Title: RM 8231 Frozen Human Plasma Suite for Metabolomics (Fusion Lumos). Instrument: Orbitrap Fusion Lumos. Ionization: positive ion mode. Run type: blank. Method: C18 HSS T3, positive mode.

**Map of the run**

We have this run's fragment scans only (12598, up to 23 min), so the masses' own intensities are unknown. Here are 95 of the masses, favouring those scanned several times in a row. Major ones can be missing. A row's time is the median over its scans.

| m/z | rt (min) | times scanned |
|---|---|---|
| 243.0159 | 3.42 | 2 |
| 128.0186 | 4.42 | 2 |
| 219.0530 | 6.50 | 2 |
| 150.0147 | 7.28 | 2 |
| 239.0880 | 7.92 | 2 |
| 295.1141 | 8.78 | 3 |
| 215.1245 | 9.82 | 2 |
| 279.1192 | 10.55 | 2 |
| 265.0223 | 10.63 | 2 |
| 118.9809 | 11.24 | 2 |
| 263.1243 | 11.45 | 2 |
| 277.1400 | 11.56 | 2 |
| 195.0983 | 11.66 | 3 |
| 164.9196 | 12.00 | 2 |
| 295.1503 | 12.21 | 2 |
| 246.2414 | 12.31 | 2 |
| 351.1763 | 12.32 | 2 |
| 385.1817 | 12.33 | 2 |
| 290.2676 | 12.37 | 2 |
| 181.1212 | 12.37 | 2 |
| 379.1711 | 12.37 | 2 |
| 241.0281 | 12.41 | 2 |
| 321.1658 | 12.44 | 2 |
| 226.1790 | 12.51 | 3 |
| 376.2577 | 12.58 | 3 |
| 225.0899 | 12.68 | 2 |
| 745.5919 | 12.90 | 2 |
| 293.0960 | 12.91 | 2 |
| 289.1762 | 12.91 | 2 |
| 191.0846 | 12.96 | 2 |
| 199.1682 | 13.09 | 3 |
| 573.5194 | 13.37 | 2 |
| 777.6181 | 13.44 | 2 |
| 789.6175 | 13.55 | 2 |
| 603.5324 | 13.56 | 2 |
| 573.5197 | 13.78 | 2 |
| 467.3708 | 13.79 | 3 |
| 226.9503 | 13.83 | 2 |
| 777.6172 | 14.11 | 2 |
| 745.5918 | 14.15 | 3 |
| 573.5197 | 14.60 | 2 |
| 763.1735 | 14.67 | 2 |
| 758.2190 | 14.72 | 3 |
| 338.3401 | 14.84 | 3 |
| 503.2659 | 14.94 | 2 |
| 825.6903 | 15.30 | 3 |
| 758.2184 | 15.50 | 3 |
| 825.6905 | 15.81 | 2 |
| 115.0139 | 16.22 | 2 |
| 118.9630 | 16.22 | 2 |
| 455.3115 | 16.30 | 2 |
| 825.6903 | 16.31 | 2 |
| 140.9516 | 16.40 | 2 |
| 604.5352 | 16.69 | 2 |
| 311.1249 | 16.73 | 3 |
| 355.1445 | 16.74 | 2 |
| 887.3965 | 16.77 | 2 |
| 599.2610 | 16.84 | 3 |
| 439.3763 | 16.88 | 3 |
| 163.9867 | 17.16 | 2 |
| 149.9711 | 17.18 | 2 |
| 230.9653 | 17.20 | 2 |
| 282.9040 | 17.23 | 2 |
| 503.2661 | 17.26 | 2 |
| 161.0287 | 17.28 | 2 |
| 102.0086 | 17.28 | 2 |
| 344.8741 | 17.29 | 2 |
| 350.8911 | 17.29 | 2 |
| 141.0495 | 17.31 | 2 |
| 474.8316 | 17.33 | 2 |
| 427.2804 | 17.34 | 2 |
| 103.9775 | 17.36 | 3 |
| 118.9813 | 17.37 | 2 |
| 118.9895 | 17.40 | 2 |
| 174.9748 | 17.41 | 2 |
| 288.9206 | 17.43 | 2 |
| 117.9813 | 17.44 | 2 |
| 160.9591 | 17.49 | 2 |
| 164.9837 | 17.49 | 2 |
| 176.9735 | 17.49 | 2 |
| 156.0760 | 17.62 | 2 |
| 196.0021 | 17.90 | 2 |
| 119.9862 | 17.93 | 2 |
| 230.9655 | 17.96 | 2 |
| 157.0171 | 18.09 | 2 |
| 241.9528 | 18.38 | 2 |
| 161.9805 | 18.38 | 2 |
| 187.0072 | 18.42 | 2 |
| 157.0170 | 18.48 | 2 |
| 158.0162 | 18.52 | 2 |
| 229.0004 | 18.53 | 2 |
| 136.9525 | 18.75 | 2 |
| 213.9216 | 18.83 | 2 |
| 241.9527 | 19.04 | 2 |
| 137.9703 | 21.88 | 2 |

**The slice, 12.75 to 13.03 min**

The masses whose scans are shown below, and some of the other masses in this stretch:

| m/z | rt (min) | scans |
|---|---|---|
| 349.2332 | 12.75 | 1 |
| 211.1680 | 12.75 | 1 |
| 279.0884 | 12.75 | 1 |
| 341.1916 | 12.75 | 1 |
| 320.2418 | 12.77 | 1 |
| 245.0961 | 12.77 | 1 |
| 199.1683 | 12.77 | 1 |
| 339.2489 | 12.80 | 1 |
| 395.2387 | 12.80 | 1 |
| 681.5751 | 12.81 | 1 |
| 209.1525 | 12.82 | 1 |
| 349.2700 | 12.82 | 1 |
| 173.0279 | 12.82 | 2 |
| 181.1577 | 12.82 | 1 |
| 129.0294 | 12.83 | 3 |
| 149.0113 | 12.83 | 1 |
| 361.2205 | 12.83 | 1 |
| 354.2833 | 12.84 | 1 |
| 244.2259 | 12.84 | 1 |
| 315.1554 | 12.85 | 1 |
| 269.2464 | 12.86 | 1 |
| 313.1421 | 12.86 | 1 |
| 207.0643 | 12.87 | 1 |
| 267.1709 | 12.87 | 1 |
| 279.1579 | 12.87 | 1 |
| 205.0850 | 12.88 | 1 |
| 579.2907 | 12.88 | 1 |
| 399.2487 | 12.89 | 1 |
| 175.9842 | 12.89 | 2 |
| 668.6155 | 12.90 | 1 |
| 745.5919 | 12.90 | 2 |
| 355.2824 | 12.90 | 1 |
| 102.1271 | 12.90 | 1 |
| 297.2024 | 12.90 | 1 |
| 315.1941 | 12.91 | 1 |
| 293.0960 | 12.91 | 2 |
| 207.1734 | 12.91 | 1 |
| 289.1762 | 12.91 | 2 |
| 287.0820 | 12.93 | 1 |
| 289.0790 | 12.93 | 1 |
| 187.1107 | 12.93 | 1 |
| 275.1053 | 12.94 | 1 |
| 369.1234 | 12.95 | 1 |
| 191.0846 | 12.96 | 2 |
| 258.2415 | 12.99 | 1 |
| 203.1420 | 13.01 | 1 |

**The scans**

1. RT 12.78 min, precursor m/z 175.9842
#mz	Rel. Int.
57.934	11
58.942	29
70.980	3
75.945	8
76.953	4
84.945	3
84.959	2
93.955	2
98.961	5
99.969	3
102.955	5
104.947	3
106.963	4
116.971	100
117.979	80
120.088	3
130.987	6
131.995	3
Likely inorganic or metal-containing ion. Estimated probability 0.80.

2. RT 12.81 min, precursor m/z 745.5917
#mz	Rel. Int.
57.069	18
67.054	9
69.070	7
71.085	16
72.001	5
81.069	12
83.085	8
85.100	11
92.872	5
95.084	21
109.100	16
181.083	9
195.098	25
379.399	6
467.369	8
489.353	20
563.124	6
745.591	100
Ion formula probably C44H82NaO7+.
Annotated peaks: m/z 745.591 C44H82NaO7+ (precursor); m/z 489.353 C28H50NaO5+; m/z 195.098 C9H16NaO3+; m/z 181.083 C8H14NaO3+; m/z 109.100 C8H13+; m/z 95.084 C7H11+; m/z 85.100 C6H13+; m/z 83.085 C6H11+; m/z 81.069 C6H9+; m/z 71.085 C5H11+; m/z 69.070 C5H9+; m/z 67.054 C5H7+; m/z 57.069 C4H9+

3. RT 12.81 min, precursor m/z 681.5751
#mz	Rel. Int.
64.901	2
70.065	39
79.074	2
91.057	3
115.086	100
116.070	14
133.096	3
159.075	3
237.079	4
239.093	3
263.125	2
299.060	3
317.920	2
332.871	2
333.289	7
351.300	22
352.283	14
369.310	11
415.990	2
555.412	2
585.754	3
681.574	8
Tentatively CCCCCCCCCCCCCC(CC(=O)NC(CCCN)C(=O)O)OC(=O)CC(O)CCCCCCCC1CC1CCCCCC or a related isomer (C40H76N2O6, [M+H]+). Estimated probability 0.52. Likely class: Carboxylic acids and derivatives.
Annotated peaks: m/z 681.574 C40H77N2O6+ (precursor); m/z 369.310 C21H41N2O3+; m/z 352.283 C21H38NO3+; m/z 351.300 C21H39N2O2+; m/z 116.070 C5H10NO2+; m/z 115.086 C5H11N2O+; m/z 70.065 C4H8N+

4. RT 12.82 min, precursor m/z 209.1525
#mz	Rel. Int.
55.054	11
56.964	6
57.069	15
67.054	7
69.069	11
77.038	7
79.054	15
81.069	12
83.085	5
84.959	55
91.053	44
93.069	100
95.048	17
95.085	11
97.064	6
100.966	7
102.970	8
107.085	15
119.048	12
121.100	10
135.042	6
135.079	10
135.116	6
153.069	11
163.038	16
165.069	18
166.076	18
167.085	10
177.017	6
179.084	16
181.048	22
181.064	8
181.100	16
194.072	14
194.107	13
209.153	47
The ion is C13H21O2+. Estimated probability 1.00.
Annotated peaks: m/z 209.153 C13H21O2+ (precursor); m/z 135.116 C10H15+ (loss of C3H6O2); m/z 135.079 C9H11O+ (loss of C4H10O); m/z 121.100 C9H13+ (loss of C4H8O2); m/z 107.085 C8H11+ (loss of C5H10O2); m/z 97.064 C6H9O+ (loss of C7H12O); m/z 95.085 C7H11+ (loss of C6H10O2); m/z 95.048 C6H7O+ (loss of C7H14O); m/z 93.069 C7H9+ (loss of C6H12O2); m/z 91.053 C7H7+ (loss of C6H14O2); m/z 83.085 C6H11+ (loss of C7H10O2); m/z 81.069 C6H9+ (loss of C7H12O2); m/z 79.054 C6H7+ (loss of C7H14O2); m/z 77.038 C6H5+ (loss of C7H16O2); m/z 69.069 C5H9+ (loss of C8H12O2); m/z 67.054 C5H7+ (loss of C8H14O2); m/z 57.069 C4H9+ (loss of C9H12O2); m/z 55.054 C4H7+ (loss of C9H14O2)
Structure candidates for C13H22O3 [M+H-H2O]+, most likely first: Methyl dihydrojasmonate, CCCCCC1C(=O)CCC1CC(=O)OC, p=0.25; something else, p=0.75

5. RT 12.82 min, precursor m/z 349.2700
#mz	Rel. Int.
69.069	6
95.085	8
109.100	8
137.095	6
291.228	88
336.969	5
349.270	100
Ion formula probably C20H38NaO3+. Estimated probability 0.82.
Annotated peaks: m/z 349.270 C20H38NaO3+ (precursor); m/z 137.095 C9H13O+; m/z 109.100 C8H13+; m/z 95.085 C7H11+; m/z 69.069 C5H9+

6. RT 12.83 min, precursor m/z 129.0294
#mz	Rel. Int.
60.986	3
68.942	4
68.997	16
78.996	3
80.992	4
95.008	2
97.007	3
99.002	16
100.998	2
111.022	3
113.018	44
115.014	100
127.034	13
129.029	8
Reads as magnesium adduct ion (MgC6H5N2+). Estimated probability 0.94.

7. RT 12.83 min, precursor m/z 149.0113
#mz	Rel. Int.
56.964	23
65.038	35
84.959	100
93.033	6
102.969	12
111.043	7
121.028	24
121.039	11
Reads as calcium adduct ion (CaC3H9O4+). This scan alone may not settle the call. Estimated probability 0.94.

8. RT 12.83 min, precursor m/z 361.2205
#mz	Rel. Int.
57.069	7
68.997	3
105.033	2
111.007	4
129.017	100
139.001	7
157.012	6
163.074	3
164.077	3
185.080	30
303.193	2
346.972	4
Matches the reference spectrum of Tributyl citrate. Formula C18H32O7, ion [M+H]+, structure O(CCCC)C(=O)CC(O)(CC(=O)OCCCC)C(=O)OCCCC. Belongs to Organic acids and derivatives / Carboxylic acids and derivatives.
Annotated peaks: m/z 185.080 C9H13O4+ (loss of C9H20O3); m/z 157.012 C6H5O5+; m/z 129.017 C5H5O4+; m/z 111.007 C5H3O3+; m/z 68.997 C3HO2+; m/z 57.069 C4H9+ (piece *CCCC)

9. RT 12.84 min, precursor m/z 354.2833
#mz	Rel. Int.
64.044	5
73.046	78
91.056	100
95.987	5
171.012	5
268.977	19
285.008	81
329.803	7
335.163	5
Ion formula probably C17H40NO6+. This spectrum alone may not be enough to confirm it. Much of the strong signal is not assigned to this ion.

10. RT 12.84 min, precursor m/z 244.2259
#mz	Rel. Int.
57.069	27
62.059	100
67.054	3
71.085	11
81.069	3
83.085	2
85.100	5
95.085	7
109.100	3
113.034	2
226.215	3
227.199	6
N-lauroylethanolamine, C14H29NO2, [M+H]+, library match (level 2). SMILES CCCCCCCCCCCC(=O)NCCO Shorthand NAE 12:0. The spectrum does not place double bonds or branches. Compound class: Organic nitrogen compounds / Organonitrogen compounds.
Annotated peaks: m/z 227.199 C14H27O2+ (loss of NH3); m/z 226.215 C14H28NO+ (loss of H2O); m/z 109.100 C8H13+; m/z 95.085 C7H11+; m/z 81.069 C6H9+; m/z 71.085 C5H11+ (loss of C9H19NO2); m/z 67.054 C5H7+; m/z 62.059 C2H8NO+ (loss of C12H22O); m/z 57.069 C4H9+ (loss of C10H21NO2)

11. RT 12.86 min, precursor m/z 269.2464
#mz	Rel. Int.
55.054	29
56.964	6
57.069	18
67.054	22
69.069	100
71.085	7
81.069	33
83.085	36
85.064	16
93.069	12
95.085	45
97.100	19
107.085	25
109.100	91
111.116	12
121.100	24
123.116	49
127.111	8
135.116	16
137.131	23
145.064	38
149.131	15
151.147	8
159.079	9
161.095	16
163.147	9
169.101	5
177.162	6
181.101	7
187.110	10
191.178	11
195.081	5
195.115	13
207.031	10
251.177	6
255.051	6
C17H33O2+; most likely C17H32O2 as [M+H]+. No structure assigned. Estimated probability 0.84.
Annotated peaks: m/z 191.178 C14H23+; m/z 151.147 C11H19+ (loss of C6H14O2); m/z 137.131 C10H17+ (loss of C7H16O2); m/z 135.116 C10H15+; m/z 127.111 C8H15O+ (loss of C9H18O); m/z 123.116 C9H15+ (loss of C8H18O2); m/z 121.100 C9H13+; m/z 111.116 C8H15+ (loss of C9H18O2); m/z 109.100 C8H13+ (loss of C9H20O2); m/z 107.085 C8H11+; m/z 97.100 C7H13+ (loss of C10H20O2); m/z 95.085 C7H11+ (loss of C10H22O2); m/z 93.069 C7H9+; m/z 85.064 C5H9O+ (loss of C12H24O); m/z 83.085 C6H11+ (loss of C11H22O2); m/z 81.069 C6H9+ (loss of C11H24O2); m/z 71.085 C5H11+ (loss of C12H22O2); m/z 69.069 C5H9+; m/z 67.054 C5H7+; m/z 57.069 C4H9+; m/z 55.054 C4H7+
Structure candidates for C17H32O2 [M+H]+, most likely first: CC(O)CC1C(C)(O)CCC2C(C)(C)CCCC21C, p=0.16; something else, p=0.84

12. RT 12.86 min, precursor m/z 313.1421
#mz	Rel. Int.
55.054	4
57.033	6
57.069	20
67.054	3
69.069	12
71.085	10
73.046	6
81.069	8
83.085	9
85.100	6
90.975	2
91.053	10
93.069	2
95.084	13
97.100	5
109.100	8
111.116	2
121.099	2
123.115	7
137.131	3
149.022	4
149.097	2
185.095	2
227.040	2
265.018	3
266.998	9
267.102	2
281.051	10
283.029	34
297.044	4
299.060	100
Low-mass fragments fit 123.115 C9H15+, 109.100 C8H13+, 95.084 C7H11+, 91.053 C7H7+, 85.100 C6H13+, 83.085 C6H11+, 81.069 C6H9+, 71.085 C5H11+, 69.069 C5H9+, 57.069 C4H9+, 57.033 C3H5O+.

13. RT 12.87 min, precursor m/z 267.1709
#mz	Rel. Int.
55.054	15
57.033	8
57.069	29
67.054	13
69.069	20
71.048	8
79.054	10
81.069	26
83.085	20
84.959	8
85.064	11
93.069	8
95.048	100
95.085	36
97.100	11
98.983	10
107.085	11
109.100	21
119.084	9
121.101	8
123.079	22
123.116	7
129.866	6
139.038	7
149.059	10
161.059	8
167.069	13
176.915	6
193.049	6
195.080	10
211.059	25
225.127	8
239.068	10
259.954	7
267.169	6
Ranked ion formulas (unconfirmed): C12H28O4P+, score 0.35. Low-mass fragments fit 123.116 C9H15+, 121.101 C9H13+, 119.084 C9H11+, 109.100 C8H13+, 107.085 C8H11+, 97.100 C7H13+, 95.085 C7H11+, 93.069 C7H9+, 85.064 C5H9O+, 83.085 C6H11+, 81.069 C6H9+, 79.054 C6H7+, 69.069 C5H9+, 67.054 C5H7+, 57.069 C4H9+, 57.033 C3H5O+, 55.054 C4H7+.

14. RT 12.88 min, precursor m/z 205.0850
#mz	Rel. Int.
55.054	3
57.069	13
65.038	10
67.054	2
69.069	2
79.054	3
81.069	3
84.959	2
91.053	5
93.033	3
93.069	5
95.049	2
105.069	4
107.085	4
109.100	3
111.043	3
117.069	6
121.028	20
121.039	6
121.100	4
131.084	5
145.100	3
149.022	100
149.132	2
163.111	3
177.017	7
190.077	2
The ion is C12H13O3+. Estimated probability 1.00. Likely class: Benzene and substituted derivatives.
Annotated peaks: m/z 149.022 C8H5O3+ (loss of C4H8); m/z 131.084 C10H11+ (loss of C2H2O3); m/z 121.100 C9H13+ (loss of C3O3); m/z 121.028 C7H5O2+ (loss of C5H8O); m/z 117.069 C9H9+ (loss of C3H4O3); m/z 107.085 C8H11+ (loss of C4H2O3); m/z 105.069 C8H9+ (loss of C4H4O3); m/z 93.069 C7H9+ (loss of C5H4O3); m/z 91.053 C7H7+ (loss of C5H6O3); m/z 65.038 C5H5+ (loss of C7H8O3); m/z 57.069 C4H9+ (loss of C8H4O3)

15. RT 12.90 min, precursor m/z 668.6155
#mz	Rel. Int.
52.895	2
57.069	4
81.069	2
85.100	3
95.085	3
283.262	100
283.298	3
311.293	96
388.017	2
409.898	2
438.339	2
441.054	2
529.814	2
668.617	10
Ion formula probably C41H82NO5+.
Annotated peaks: m/z 668.617 C41H82NO5+ (precursor); m/z 311.293 C20H39O2+; m/z 283.262 C18H35O2+

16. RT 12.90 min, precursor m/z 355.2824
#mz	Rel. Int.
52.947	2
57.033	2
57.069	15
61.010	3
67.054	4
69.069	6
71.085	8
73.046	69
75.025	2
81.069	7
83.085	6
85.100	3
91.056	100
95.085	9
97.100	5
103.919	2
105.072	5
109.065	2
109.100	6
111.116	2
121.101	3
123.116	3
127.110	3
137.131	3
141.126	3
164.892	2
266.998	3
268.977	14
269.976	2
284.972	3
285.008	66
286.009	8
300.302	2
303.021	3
Likely siloxane background ion. Estimated probability 0.95.

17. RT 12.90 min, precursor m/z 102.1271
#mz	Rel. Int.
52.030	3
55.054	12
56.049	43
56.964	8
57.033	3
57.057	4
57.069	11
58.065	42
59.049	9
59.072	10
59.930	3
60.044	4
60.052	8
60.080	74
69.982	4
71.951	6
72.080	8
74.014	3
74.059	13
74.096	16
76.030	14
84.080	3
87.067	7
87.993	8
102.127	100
The ion is C6H16N+. Estimated probability 1.00. Likely class: Organonitrogen compounds.
Annotated peaks: m/z 102.127 C6H16N+ (precursor); m/z 74.096 C4H12N+ (loss of C2H4); m/z 72.080 C4H10N+ (loss of C2H6); m/z 60.080 C3H10N+ (loss of C3H6); m/z 58.065 C3H8N+ (loss of C3H8); m/z 57.069 C4H9+ (loss of C2H7N); m/z 55.054 C4H7+

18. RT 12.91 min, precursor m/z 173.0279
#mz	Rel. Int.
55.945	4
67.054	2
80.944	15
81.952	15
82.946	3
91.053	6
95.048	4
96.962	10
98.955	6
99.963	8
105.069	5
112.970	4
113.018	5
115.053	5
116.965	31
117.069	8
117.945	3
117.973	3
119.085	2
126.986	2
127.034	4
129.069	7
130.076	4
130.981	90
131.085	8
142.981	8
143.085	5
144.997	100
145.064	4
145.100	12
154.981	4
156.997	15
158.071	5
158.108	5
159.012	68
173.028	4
Likely inorganic or metal-containing ion. This scan alone may not settle the call. Estimated probability 0.78.

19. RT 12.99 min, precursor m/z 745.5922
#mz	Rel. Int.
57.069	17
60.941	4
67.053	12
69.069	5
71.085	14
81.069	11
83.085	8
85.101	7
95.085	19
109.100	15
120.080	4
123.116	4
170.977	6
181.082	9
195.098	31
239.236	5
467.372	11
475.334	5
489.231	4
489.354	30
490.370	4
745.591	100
Low-mass fragments fit 123.116 C9H15+, 120.080 C8H10N+, 109.100 C8H13+, 95.085 C7H11+, 85.101 C6H13+, 83.085 C6H11+, 81.069 C6H9+, 71.085 C5H11+, 69.069 C5H9+, 67.053 C5H7+, 57.069 C4H9+.

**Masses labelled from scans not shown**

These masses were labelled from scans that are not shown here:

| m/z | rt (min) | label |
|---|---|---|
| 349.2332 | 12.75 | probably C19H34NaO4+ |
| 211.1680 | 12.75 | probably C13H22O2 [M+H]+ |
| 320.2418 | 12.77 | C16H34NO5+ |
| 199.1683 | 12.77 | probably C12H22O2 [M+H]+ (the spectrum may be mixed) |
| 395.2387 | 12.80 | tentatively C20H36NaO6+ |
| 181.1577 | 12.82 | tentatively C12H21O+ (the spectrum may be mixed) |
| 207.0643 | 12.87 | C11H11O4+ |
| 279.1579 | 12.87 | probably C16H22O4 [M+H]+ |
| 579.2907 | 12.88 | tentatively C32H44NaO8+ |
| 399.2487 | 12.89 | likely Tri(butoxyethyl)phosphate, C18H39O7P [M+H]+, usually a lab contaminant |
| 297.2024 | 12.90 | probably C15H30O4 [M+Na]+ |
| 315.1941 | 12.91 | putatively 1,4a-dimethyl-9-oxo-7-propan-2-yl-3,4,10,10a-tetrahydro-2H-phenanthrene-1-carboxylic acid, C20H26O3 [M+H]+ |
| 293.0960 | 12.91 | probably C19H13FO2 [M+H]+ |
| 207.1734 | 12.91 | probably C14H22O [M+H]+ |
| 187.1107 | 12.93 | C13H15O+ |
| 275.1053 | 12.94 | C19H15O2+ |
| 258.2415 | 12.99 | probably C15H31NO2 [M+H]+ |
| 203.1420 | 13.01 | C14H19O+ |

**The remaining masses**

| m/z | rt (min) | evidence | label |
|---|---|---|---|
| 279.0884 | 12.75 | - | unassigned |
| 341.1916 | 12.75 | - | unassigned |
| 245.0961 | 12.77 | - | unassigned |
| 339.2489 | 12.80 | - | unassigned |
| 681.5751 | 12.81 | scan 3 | tentatively CCCCCCCCCCCCCC(CC(=O)NC(CCCN)C(=O)O)OC(=O)CC(O)CCCCCCCC1CC1CCCCCC or an isomer, C40H76N2O6 [M+H]+ |
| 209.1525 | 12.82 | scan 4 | C13H21O2+ |
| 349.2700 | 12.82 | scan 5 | tentatively C20H38NaO3+ |
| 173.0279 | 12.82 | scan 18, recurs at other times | probably an inorganic or metal-containing ion (perhaps background, or a peak's tail) |
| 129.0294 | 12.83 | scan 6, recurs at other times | probably a magnesium adduct ion (perhaps background, or a peak's tail) |
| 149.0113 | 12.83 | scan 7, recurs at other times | probably a calcium adduct ion (perhaps background, or a peak's tail) |
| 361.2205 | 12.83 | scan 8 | putatively Tributyl citrate, C18H32O7 [M+H]+, usually a lab contaminant |
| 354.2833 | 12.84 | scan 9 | tentatively C17H40NO6+ (the spectrum may be mixed) |
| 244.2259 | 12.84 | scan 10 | putatively N-lauroylethanolamine or an isomer, C14H29NO2 [M+H]+ |
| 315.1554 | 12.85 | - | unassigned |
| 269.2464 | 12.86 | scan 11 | probably C17H32O2 [M+H]+ |
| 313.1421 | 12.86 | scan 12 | unassigned |
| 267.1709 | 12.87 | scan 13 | unassigned |
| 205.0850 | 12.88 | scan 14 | C12H13O3+ |
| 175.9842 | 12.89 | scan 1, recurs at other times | probably an inorganic or metal-containing ion (perhaps background, or a peak's tail) |
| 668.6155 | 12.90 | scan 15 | tentatively C41H82NO5+ |
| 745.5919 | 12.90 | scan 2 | tentatively C44H82NaO7+ |
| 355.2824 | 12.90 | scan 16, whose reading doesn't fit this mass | unassigned |
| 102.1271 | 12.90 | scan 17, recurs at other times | C6H16N+ (perhaps background, or a peak's tail) |
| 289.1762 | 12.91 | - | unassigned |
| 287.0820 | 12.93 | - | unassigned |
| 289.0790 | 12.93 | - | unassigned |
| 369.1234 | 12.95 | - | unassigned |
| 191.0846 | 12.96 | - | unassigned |